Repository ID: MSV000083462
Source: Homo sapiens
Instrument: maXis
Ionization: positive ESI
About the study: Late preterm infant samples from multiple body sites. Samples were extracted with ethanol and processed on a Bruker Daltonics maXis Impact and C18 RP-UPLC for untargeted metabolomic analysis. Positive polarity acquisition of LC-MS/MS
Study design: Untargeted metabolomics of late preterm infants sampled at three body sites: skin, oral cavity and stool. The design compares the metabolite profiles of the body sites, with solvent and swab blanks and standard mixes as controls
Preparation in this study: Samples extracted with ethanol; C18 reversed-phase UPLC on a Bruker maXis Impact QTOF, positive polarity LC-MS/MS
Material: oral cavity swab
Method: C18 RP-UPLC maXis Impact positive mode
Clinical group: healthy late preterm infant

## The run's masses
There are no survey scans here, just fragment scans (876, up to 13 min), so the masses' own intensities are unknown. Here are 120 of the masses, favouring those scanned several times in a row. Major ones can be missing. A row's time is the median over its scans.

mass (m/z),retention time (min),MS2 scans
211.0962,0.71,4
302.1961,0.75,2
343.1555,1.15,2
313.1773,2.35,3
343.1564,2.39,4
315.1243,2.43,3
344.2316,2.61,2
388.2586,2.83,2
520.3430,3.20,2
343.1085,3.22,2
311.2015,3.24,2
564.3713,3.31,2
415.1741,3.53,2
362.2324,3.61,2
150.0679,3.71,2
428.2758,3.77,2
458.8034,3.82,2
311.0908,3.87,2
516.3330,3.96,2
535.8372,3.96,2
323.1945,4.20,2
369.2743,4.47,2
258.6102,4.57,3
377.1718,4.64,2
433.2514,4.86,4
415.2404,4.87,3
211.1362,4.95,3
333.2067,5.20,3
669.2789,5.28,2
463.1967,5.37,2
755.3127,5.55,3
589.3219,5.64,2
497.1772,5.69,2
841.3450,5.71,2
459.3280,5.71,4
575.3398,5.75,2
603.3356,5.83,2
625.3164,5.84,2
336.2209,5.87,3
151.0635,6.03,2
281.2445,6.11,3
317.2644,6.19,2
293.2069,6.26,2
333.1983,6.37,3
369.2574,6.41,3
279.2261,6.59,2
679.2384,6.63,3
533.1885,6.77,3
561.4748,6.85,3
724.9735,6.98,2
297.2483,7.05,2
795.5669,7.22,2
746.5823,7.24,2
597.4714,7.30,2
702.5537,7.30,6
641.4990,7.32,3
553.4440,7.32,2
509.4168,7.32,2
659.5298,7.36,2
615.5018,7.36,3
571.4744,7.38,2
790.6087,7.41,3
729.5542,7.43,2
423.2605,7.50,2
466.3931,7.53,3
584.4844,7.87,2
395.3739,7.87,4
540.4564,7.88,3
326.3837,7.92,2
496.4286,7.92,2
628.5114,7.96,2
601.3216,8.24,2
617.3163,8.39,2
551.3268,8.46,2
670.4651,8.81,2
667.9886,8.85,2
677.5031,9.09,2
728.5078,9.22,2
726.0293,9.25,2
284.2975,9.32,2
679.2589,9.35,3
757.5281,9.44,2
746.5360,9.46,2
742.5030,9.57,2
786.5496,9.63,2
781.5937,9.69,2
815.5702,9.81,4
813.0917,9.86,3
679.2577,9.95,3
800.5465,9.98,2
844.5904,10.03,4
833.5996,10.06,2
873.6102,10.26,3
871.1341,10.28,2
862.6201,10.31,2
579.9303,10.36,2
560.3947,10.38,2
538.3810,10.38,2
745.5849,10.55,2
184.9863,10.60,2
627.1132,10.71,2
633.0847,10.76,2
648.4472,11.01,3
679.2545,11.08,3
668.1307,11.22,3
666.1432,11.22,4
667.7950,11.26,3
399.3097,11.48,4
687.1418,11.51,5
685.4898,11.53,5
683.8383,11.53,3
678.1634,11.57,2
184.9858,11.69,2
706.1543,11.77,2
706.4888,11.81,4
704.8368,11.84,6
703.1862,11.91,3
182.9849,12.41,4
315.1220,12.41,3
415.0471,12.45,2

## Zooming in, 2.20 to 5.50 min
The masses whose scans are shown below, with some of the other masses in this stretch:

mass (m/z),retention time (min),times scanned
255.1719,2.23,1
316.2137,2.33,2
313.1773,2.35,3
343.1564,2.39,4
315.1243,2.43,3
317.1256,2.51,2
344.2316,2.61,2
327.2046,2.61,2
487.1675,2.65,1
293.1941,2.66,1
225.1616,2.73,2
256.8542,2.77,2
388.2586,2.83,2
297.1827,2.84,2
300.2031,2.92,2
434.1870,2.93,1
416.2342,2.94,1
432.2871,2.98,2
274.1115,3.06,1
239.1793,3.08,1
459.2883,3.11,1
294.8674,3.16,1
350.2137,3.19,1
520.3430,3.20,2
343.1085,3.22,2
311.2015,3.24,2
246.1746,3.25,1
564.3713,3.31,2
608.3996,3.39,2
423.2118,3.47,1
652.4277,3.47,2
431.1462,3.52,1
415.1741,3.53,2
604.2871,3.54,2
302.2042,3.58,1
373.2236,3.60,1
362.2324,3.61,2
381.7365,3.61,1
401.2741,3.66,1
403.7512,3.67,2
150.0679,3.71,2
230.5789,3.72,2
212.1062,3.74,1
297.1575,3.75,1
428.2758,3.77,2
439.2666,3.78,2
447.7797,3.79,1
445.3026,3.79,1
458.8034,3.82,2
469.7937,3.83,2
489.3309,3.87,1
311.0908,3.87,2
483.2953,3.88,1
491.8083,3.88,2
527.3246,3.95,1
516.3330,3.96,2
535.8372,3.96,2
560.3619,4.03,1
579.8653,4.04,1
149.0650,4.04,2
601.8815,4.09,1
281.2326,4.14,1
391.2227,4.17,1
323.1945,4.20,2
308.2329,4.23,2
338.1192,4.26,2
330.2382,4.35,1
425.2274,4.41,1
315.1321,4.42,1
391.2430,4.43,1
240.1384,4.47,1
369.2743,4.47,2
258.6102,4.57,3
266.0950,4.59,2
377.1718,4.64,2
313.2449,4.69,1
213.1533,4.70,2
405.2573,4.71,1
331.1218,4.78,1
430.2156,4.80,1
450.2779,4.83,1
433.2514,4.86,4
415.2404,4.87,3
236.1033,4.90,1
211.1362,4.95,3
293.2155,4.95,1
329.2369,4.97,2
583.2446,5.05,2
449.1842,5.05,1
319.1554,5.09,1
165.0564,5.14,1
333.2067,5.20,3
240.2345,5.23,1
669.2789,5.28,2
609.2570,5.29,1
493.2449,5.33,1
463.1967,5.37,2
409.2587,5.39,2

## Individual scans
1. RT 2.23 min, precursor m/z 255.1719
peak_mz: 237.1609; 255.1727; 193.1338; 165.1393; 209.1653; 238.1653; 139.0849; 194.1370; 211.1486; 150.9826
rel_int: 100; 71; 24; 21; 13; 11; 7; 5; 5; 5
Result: Mass differences fit H2O to 237.1609, CH2O2 to 209.1653. Ranked ion formulas (unconfirmed): C13H23N2O3+, score 0.55. The first would be C13H22N2O3 as [M+H]+. Assuming C13H23N2O3+: assigned ions: 237.1609 C13H21N2O2+, 209.1653 C12H21N2O+, 193.1338 C11H17N2O+, 165.1393 C10H17N2+. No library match.

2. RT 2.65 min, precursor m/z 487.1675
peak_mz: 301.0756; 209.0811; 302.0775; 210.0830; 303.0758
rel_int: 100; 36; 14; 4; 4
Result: Ranked ion formulas (unconfirmed): C19H27N4O11+, score 0.09. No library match.

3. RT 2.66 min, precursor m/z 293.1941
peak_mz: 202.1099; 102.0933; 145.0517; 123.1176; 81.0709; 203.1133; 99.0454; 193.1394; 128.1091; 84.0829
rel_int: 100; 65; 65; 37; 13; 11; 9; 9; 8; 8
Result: Low-mass fragments fit 128.1091 C7H14NO+, 123.1176 C9H15+, 102.0933 C5H12NO+, 84.0829 C5H10N+, 81.0709 C6H9+. No formula scored well. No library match.

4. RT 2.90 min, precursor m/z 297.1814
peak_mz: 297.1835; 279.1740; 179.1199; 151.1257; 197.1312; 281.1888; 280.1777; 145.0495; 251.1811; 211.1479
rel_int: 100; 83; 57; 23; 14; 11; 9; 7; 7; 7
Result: Ion formula probably C15H25N2O4+. This scan alone may not settle the call. Confidence 0.72.
Chance of each structure for C15H24N2O4 [M+H]+: CC(C)C1(C)OC(O)(C2CCCN2C(=O)C2CC2)NC1=O 15%; not listed 85%
Fragment ions: 145.0495 C6H9O4+ loss of C9H16N2; 179.1199 C10H15N2O+ loss of C5H10O3; 197.1312 C10H17N2O2+ loss of C5H8O2; 279.1740 C15H23N2O3+ loss of H2O; 297.1835 C15H25N2O4+ (precursor)

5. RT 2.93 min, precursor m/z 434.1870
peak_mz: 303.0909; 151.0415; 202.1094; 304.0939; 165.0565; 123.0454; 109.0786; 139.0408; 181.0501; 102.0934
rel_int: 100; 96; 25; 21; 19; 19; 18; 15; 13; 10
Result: Ion formula probably C22H28NO8+. Confidence 0.66.
Fragment ions: 102.0934 C5H12NO+; 123.0454 C7H7O2+; 139.0408 C7H7O3+; 165.0565 C9H9O3+; 181.0501 C9H9O4+; 202.1094 C9H16NO4+

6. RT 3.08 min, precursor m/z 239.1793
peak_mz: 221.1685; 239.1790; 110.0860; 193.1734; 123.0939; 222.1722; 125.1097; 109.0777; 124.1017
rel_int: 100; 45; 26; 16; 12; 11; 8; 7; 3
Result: Mass differences fit H2O to 221.1685, CH2O2 to 193.1734. Low-mass fragments fit 109.0777 C6H9N2+. No formula scored well. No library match.

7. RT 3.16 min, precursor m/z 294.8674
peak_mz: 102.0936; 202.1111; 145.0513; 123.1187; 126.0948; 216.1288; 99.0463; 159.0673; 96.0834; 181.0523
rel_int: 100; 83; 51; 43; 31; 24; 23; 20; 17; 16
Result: No formula scored well. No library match.

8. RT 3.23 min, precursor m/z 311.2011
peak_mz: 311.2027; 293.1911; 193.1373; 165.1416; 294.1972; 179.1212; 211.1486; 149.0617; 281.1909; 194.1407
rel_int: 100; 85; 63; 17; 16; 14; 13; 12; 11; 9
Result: Mass differences fit H2O to 293.1911, CH2O to 281.1909, C6H10O4 to 165.1416. No formula scored well. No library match.

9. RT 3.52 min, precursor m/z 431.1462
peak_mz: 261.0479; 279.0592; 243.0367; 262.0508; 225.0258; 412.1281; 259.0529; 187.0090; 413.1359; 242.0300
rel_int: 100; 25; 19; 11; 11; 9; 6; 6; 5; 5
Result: Likely metal adduct ion. Confidence 0.59.

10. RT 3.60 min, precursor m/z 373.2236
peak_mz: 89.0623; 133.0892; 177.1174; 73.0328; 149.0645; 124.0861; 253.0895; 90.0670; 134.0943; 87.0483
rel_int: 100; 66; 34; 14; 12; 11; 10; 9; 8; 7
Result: Composition C19H33O7+; not identified further. This scan alone may not settle the call. Some main peaks are unassigned, so the spectrum may be mixed.

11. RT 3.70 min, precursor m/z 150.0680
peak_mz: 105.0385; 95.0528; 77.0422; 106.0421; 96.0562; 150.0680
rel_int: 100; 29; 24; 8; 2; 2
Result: Ranked ion formulas (unconfirmed): C4H12N3OS+, score 0.09. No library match.

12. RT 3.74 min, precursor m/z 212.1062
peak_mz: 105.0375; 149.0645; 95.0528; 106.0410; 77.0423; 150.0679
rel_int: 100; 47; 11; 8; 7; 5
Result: Ranked ion formulas (unconfirmed): C6H18N3O3S+, score 0.46. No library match.

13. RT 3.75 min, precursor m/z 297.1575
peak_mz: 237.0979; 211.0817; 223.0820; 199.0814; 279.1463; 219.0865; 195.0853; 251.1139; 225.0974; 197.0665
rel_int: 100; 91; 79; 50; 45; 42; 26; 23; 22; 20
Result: C18H21N2O2+; most likely C18H20N2O2 as [M+H]+. No structure assigned. Some main peaks are unassigned, so the spectrum may be mixed.

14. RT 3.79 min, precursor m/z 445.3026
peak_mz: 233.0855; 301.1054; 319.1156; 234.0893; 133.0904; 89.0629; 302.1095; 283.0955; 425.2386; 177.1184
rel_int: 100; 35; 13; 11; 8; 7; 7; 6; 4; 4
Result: Composition C21H41N4O6+; not identified further. This scan alone may not settle the call.

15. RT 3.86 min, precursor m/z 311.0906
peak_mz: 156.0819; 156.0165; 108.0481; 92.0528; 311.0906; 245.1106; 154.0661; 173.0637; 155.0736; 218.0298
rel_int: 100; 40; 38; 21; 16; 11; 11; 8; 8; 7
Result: No formula scored well. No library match. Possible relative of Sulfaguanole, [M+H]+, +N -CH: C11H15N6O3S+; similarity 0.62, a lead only.

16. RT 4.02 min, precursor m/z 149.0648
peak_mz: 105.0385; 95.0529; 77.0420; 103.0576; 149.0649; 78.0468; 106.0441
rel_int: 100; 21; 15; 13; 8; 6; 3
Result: Ranked ion formulas (unconfirmed): C6H13O2S+, score 0.32. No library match.

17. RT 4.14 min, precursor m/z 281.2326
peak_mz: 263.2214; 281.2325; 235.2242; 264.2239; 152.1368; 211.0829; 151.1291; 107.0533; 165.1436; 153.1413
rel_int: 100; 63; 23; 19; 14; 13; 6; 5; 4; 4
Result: Mass differences fit H2O to 263.2214. Ranked ion formulas (unconfirmed): C15H29N4O+, score 0.14. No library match.

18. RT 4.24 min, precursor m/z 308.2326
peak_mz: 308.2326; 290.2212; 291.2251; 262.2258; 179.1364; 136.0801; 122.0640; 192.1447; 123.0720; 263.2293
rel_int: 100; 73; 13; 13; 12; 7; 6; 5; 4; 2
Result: Mass differences fit H2O to 290.2212, CH2O2 to 262.2258. Ranked ion formulas (unconfirmed): C17H30N3O2+, score 0.62. The first would be C17H29N3O2 as [M+H]+. Assuming C17H30N3O2+: peaks explained: 290.2212 C17H28N3O+, 262.2258 C16H28N3+. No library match.

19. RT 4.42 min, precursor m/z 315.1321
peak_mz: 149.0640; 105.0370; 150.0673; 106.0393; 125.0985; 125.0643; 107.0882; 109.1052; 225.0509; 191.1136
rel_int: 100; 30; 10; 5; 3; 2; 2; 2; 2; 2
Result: Ion formula probably C17H19N2O4+. This scan alone may not settle the call. Some main peaks are unassigned, so the spectrum may be mixed.

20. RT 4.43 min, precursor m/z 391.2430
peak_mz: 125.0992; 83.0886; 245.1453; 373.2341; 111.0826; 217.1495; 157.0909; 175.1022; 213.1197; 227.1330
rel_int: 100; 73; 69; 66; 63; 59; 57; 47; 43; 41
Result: Mass differences fit H2O to 373.2341. Low-mass fragments fit 111.0826 C7H11O+. No formula scored well. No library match.

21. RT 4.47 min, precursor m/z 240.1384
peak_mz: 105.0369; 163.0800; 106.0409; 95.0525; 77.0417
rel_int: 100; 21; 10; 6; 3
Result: Ranked ion formulas (unconfirmed): C8H22N3O3S+, score 0.10. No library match.

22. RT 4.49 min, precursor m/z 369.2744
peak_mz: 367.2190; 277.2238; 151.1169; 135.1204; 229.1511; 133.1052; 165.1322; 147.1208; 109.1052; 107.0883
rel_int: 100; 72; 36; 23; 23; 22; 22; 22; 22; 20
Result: No formula scored well. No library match.

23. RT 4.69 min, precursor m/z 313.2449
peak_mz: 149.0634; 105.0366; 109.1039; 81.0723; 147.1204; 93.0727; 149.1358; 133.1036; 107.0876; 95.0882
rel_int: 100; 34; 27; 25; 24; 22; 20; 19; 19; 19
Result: Low-mass fragments fit 107.0876 C8H11+. No formula scored well. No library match.

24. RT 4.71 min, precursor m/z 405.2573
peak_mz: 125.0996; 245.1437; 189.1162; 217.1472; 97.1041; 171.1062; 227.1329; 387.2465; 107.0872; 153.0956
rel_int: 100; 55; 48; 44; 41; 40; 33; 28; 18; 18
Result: Mass differences fit H2O to 387.2465. Low-mass fragments fit 107.0872 C8H11+. No formula scored well. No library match.

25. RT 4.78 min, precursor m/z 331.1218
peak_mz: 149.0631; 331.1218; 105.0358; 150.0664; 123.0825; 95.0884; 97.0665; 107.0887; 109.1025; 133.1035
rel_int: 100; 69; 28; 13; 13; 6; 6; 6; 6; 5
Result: Ion formula probably C18H19O6+. This scan alone may not settle the call. Some main peaks are unassigned, so the spectrum may be mixed.

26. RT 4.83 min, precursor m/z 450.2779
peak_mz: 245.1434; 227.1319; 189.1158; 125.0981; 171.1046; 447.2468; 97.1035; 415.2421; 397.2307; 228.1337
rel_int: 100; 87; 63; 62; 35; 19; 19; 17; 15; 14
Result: Mass differences fit H2O + NH3 to 415.2421. Low-mass fragments fit 125.0981 C8H13O+. No formula scored well. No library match.

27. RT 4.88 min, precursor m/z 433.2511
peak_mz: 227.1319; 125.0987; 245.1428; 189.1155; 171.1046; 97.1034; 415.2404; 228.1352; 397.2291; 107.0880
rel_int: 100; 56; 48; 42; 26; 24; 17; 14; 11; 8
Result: Mass differences fit H2O to 415.2404, 2 H2O to 397.2291. No formula scored well. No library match.

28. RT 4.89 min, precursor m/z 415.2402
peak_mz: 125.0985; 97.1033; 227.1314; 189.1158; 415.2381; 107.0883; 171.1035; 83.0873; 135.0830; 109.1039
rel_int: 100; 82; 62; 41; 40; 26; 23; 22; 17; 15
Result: Low-mass fragments fit 97.1033 C7H13+, 83.0873 C6H11+. No formula scored well. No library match.

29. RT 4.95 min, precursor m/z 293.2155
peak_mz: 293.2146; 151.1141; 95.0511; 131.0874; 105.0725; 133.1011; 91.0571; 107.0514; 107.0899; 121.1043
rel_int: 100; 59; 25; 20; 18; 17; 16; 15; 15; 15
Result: Low-mass fragments fit 95.0511 C6H7O+. No formula scored well. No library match.

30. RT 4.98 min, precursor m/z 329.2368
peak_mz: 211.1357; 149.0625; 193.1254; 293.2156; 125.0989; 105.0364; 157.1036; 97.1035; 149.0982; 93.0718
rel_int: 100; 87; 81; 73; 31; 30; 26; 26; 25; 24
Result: A weak lead: FA 18:2;O3, C18H32O5, [M+H]+.

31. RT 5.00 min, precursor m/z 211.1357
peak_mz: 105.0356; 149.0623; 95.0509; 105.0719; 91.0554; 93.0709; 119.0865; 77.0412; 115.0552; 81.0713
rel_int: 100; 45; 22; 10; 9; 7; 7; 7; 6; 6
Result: Ion formula probably C12H19O3+. This scan alone may not settle the call. Confidence 0.73.
Fragment ions: 81.0713 C6H9+ loss of C6H10O3; 91.0554 C7H7+ loss of C5H12O3; 93.0709 C7H9+ loss of C5H10O3; 95.0509 C6H7O+ loss of C6H12O2; 105.0356 C7H5O+; 105.0719 C8H9+ loss of C4H10O3; 115.0552 C9H7+; 119.0865 C9H11+ loss of C3H8O3

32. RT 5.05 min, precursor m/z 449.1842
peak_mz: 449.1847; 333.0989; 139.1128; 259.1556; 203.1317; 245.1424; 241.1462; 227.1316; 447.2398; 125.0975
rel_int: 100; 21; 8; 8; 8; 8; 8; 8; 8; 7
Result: Ion formula probably C21H30NaO9+. This scan alone may not settle the call. Confidence 0.81.
Fragment ions: 125.0975 C8H13O+; 139.1128 C9H15O+; 241.1462 C13H21O4+; 259.1556 C13H23O5+ loss of C8H7NaO4; 333.0989 C15H18NaO7+ loss of C6H12O2; 449.1847 C21H30NaO9+ (precursor)

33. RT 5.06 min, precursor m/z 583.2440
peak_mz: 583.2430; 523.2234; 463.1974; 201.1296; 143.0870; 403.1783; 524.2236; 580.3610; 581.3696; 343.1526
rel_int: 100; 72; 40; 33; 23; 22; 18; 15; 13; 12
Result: Ion formula probably C26H40NaO13+. Confidence 0.58.
Fragment ions: 143.0870 C11H11+; 201.1296 C14H17O+; 343.1526 C18H24NaO5+; 523.2234 C26H35O11+; 583.2430 C26H40NaO13+ (precursor)

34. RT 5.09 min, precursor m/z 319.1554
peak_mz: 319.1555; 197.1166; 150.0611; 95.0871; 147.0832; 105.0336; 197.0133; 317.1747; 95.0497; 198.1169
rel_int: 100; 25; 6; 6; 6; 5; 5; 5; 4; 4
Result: C16H24NaO5+; most likely C16H24O5 as [M+Na]+. No structure assigned. Confidence 0.85. Class: Benzene and substituted derivatives. This scan alone may not settle the call.
Chance of each structure for C16H24O5 [M+Na]+: 2-[2-(2-propoxyethoxy)ethoxy]ethyl benzoate, CCCOCCOCCOCCOC(=O)c1ccccc1 (in silico) 11%; 2-[2-(2-propan-2-yloxyethoxy)ethoxy]ethyl benzoate, CC(C)OCCOCCOCCOC(=O)c1ccccc1 10%; not listed 79%
Fragment ions: 95.0497 C6H7O+; 95.0871 C7H11+; 105.0336 C7H5O+; 319.1555 C16H24NaO5+ (precursor)

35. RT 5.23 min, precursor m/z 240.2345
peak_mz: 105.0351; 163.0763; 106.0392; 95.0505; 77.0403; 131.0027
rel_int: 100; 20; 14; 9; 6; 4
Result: Composition C15H30NO+; not identified further. This scan alone may not settle the call. Some main peaks are unassigned, so the spectrum may be mixed.

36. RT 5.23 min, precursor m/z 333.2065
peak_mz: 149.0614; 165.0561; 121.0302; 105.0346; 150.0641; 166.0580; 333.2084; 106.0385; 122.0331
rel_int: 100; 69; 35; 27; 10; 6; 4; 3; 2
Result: Ion formula probably C20H29O4+. This scan alone may not settle the call. Confidence 0.78.
Fragment ions: 105.0346 C7H5O+; 121.0302 C7H5O2+; 149.0614 C9H9O2+ loss of C11H20O2; 165.0561 C9H9O3+ loss of C11H20O; 333.2084 C20H29O4+ (precursor)

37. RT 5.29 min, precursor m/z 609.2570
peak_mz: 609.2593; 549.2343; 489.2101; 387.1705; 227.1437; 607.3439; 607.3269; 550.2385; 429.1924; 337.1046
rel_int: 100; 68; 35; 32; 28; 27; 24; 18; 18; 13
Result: C28H42NaO13+; most likely C28H42O13 as [M+Na]+. No structure assigned. This scan alone may not settle the call. Confidence 0.89.
Fragment ions: 387.1705 C18H27O9+; 429.1924 C22H30NaO7+ loss of C6H12O6; 609.2593 C28H42NaO13+ (precursor)

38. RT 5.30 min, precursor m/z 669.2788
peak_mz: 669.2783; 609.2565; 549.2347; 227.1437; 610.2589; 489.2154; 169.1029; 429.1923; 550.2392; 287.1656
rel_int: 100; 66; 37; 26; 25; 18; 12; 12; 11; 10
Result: Ion formula probably C30H46NaO15+. This scan alone may not settle the call. Confidence 0.71.
Fragment ions: 169.1029 C13H13+; 429.1923 C22H30NaO7+; 669.2783 C30H46NaO15+ (precursor)

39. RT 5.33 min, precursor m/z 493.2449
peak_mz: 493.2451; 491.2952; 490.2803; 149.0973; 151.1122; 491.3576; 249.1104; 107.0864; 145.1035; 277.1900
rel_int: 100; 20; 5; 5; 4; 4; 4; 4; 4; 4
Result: Ion formula probably C24H38NaO9+. This scan alone may not settle the call.

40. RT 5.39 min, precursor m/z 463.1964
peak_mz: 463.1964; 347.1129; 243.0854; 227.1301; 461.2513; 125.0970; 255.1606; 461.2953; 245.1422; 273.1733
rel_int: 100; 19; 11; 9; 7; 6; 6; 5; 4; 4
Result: Ion formula probably C22H32NaO9+. This scan alone may not settle the call. Confidence 0.87.
Fragment ions: 125.0970 C8H13O+; 227.1301 C12H19O4+; 255.1606 C14H23O4+; 273.1733 C14H25O5+ loss of C8H7NaO4; 347.1129 C16H20NaO7+ loss of C6H12O2; 463.1964 C22H32NaO9+ (precursor)

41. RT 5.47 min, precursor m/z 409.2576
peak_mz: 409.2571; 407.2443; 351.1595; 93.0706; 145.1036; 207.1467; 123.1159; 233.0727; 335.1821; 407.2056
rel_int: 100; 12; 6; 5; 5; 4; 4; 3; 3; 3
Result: Ion formula probably C23H37O6+. This scan alone may not settle the call.

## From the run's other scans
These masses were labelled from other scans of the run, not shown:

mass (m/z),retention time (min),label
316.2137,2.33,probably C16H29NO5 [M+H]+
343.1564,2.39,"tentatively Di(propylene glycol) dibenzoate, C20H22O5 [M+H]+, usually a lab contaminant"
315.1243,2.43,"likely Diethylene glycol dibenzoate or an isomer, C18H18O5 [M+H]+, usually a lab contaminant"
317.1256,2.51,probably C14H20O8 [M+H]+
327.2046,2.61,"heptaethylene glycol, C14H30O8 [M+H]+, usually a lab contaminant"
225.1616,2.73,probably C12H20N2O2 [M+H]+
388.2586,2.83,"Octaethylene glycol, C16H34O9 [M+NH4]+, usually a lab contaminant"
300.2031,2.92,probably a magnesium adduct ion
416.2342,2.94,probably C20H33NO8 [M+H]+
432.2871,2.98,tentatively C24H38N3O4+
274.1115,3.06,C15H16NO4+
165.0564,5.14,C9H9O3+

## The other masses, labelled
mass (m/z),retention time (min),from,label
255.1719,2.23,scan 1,unassigned
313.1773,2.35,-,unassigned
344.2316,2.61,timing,"probably [M+NH4]+ of the molecule that gives 327.2046 (heptaethylene glycol), usually a lab contaminant"
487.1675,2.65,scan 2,unassigned
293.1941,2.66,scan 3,unassigned
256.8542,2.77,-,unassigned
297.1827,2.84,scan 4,tentatively C15H25N2O4+
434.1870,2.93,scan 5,tentatively C22H28NO8+
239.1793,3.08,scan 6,unassigned
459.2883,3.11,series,"likely a PEG-type polymer or detergent, one of a series with steps of C2H4O"
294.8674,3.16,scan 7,unassigned
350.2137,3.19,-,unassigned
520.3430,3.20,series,"likely a PEG-type polymer or detergent, one of a series with steps of C2H4O"
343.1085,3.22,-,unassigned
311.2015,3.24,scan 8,unassigned
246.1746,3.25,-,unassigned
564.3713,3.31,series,"likely a PEG-type polymer or detergent, one of a series with steps of C2H4O"
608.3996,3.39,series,"likely a PEG-type polymer or detergent, one of a series with steps of C2H4O"
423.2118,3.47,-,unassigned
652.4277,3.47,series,"likely a PEG-type polymer or detergent, one of a series with steps of C2H4O"
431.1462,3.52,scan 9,probably a metal adduct ion
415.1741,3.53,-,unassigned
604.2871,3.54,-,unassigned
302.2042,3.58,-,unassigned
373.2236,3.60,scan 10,probably C19H33O7+ (the spectrum may be mixed)
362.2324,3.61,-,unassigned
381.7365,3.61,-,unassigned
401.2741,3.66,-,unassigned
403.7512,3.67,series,"likely a PEG-type polymer or detergent, one of a series with steps of C2H4O"
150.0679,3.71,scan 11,unassigned
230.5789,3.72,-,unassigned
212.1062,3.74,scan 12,unassigned
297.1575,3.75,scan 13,probably C18H20N2O2 [M+H]+ (the spectrum may be mixed)
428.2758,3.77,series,"likely a PEG-type polymer or detergent, one of a series with steps of C2H4O"
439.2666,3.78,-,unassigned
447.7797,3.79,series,"likely a PEG-type polymer or detergent, one of a series with steps of C2H4O"
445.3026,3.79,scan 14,probably C21H41N4O6+
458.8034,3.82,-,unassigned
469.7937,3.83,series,"likely a PEG-type polymer or detergent, one of a series with steps of C2H4O"
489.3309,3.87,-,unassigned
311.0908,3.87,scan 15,unassigned
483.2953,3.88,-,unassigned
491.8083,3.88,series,"likely a PEG-type polymer or detergent, one of a series with steps of C2H4O"
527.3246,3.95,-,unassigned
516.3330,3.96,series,"likely a PEG-type polymer or detergent, one of a series with steps of C2H4O"
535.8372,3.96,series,"likely a PEG-type polymer or detergent, one of a series with steps of C2H4O"
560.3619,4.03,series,"likely a PEG-type polymer or detergent, one of a series with steps of C2H4O"
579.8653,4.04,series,"likely a PEG-type polymer or detergent, one of a series with steps of C2H4O"
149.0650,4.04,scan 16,unassigned
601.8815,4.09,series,"likely a PEG-type polymer or detergent, one of a series with steps of C2H4O"
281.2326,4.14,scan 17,unassigned
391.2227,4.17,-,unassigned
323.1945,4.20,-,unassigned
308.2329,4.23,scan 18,unassigned
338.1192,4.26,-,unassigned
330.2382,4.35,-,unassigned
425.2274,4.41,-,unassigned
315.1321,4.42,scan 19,tentatively C17H19N2O4+ (the spectrum may be mixed)
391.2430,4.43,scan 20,unassigned
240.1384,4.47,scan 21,unassigned
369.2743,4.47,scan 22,unassigned
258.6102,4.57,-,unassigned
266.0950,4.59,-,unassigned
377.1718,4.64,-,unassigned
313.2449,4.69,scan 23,unassigned
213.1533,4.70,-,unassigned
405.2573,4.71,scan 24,unassigned
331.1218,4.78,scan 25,tentatively C18H19O6+ (the spectrum may be mixed)
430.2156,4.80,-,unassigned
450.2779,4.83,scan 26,unassigned
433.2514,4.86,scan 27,unassigned
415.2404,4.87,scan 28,unassigned
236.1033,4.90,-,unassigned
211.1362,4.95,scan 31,tentatively C12H19O3+
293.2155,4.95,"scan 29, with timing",probably [M+H-2H2O]+ of the molecule that gives 329.2369 (tentatively FA 18:2;O3)
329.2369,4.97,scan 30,"tentatively FA 18:2;O3, C18H32O5 [M+H]+"
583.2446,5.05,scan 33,tentatively C26H40NaO13+
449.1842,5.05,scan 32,tentatively C21H30NaO9+
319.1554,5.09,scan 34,probably C16H24O5 [M+Na]+
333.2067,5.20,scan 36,tentatively C20H29O4+
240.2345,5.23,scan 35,probably C15H30NO+ (the spectrum may be mixed)
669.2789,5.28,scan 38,tentatively C30H46NaO15+
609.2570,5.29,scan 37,probably C28H42O13 [M+Na]+
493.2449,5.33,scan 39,tentatively C24H38NaO9+
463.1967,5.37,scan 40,tentatively C22H32NaO9+
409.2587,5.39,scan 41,tentatively C23H37O6+

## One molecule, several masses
- At 2.61 min, 2 masses probably come from one molecule, heptaethylene glycol (C14H30O8), usually a lab contaminant: 327.2046 [M+H]+ and 344.2316 [M+NH4]+.
- At 4.97 min, 2 masses probably come from one molecule, tentatively FA 18:2;O3 (C18H32O5): 329.2369 [M+H]+ and 293.2155 [M+H-2H2O]+.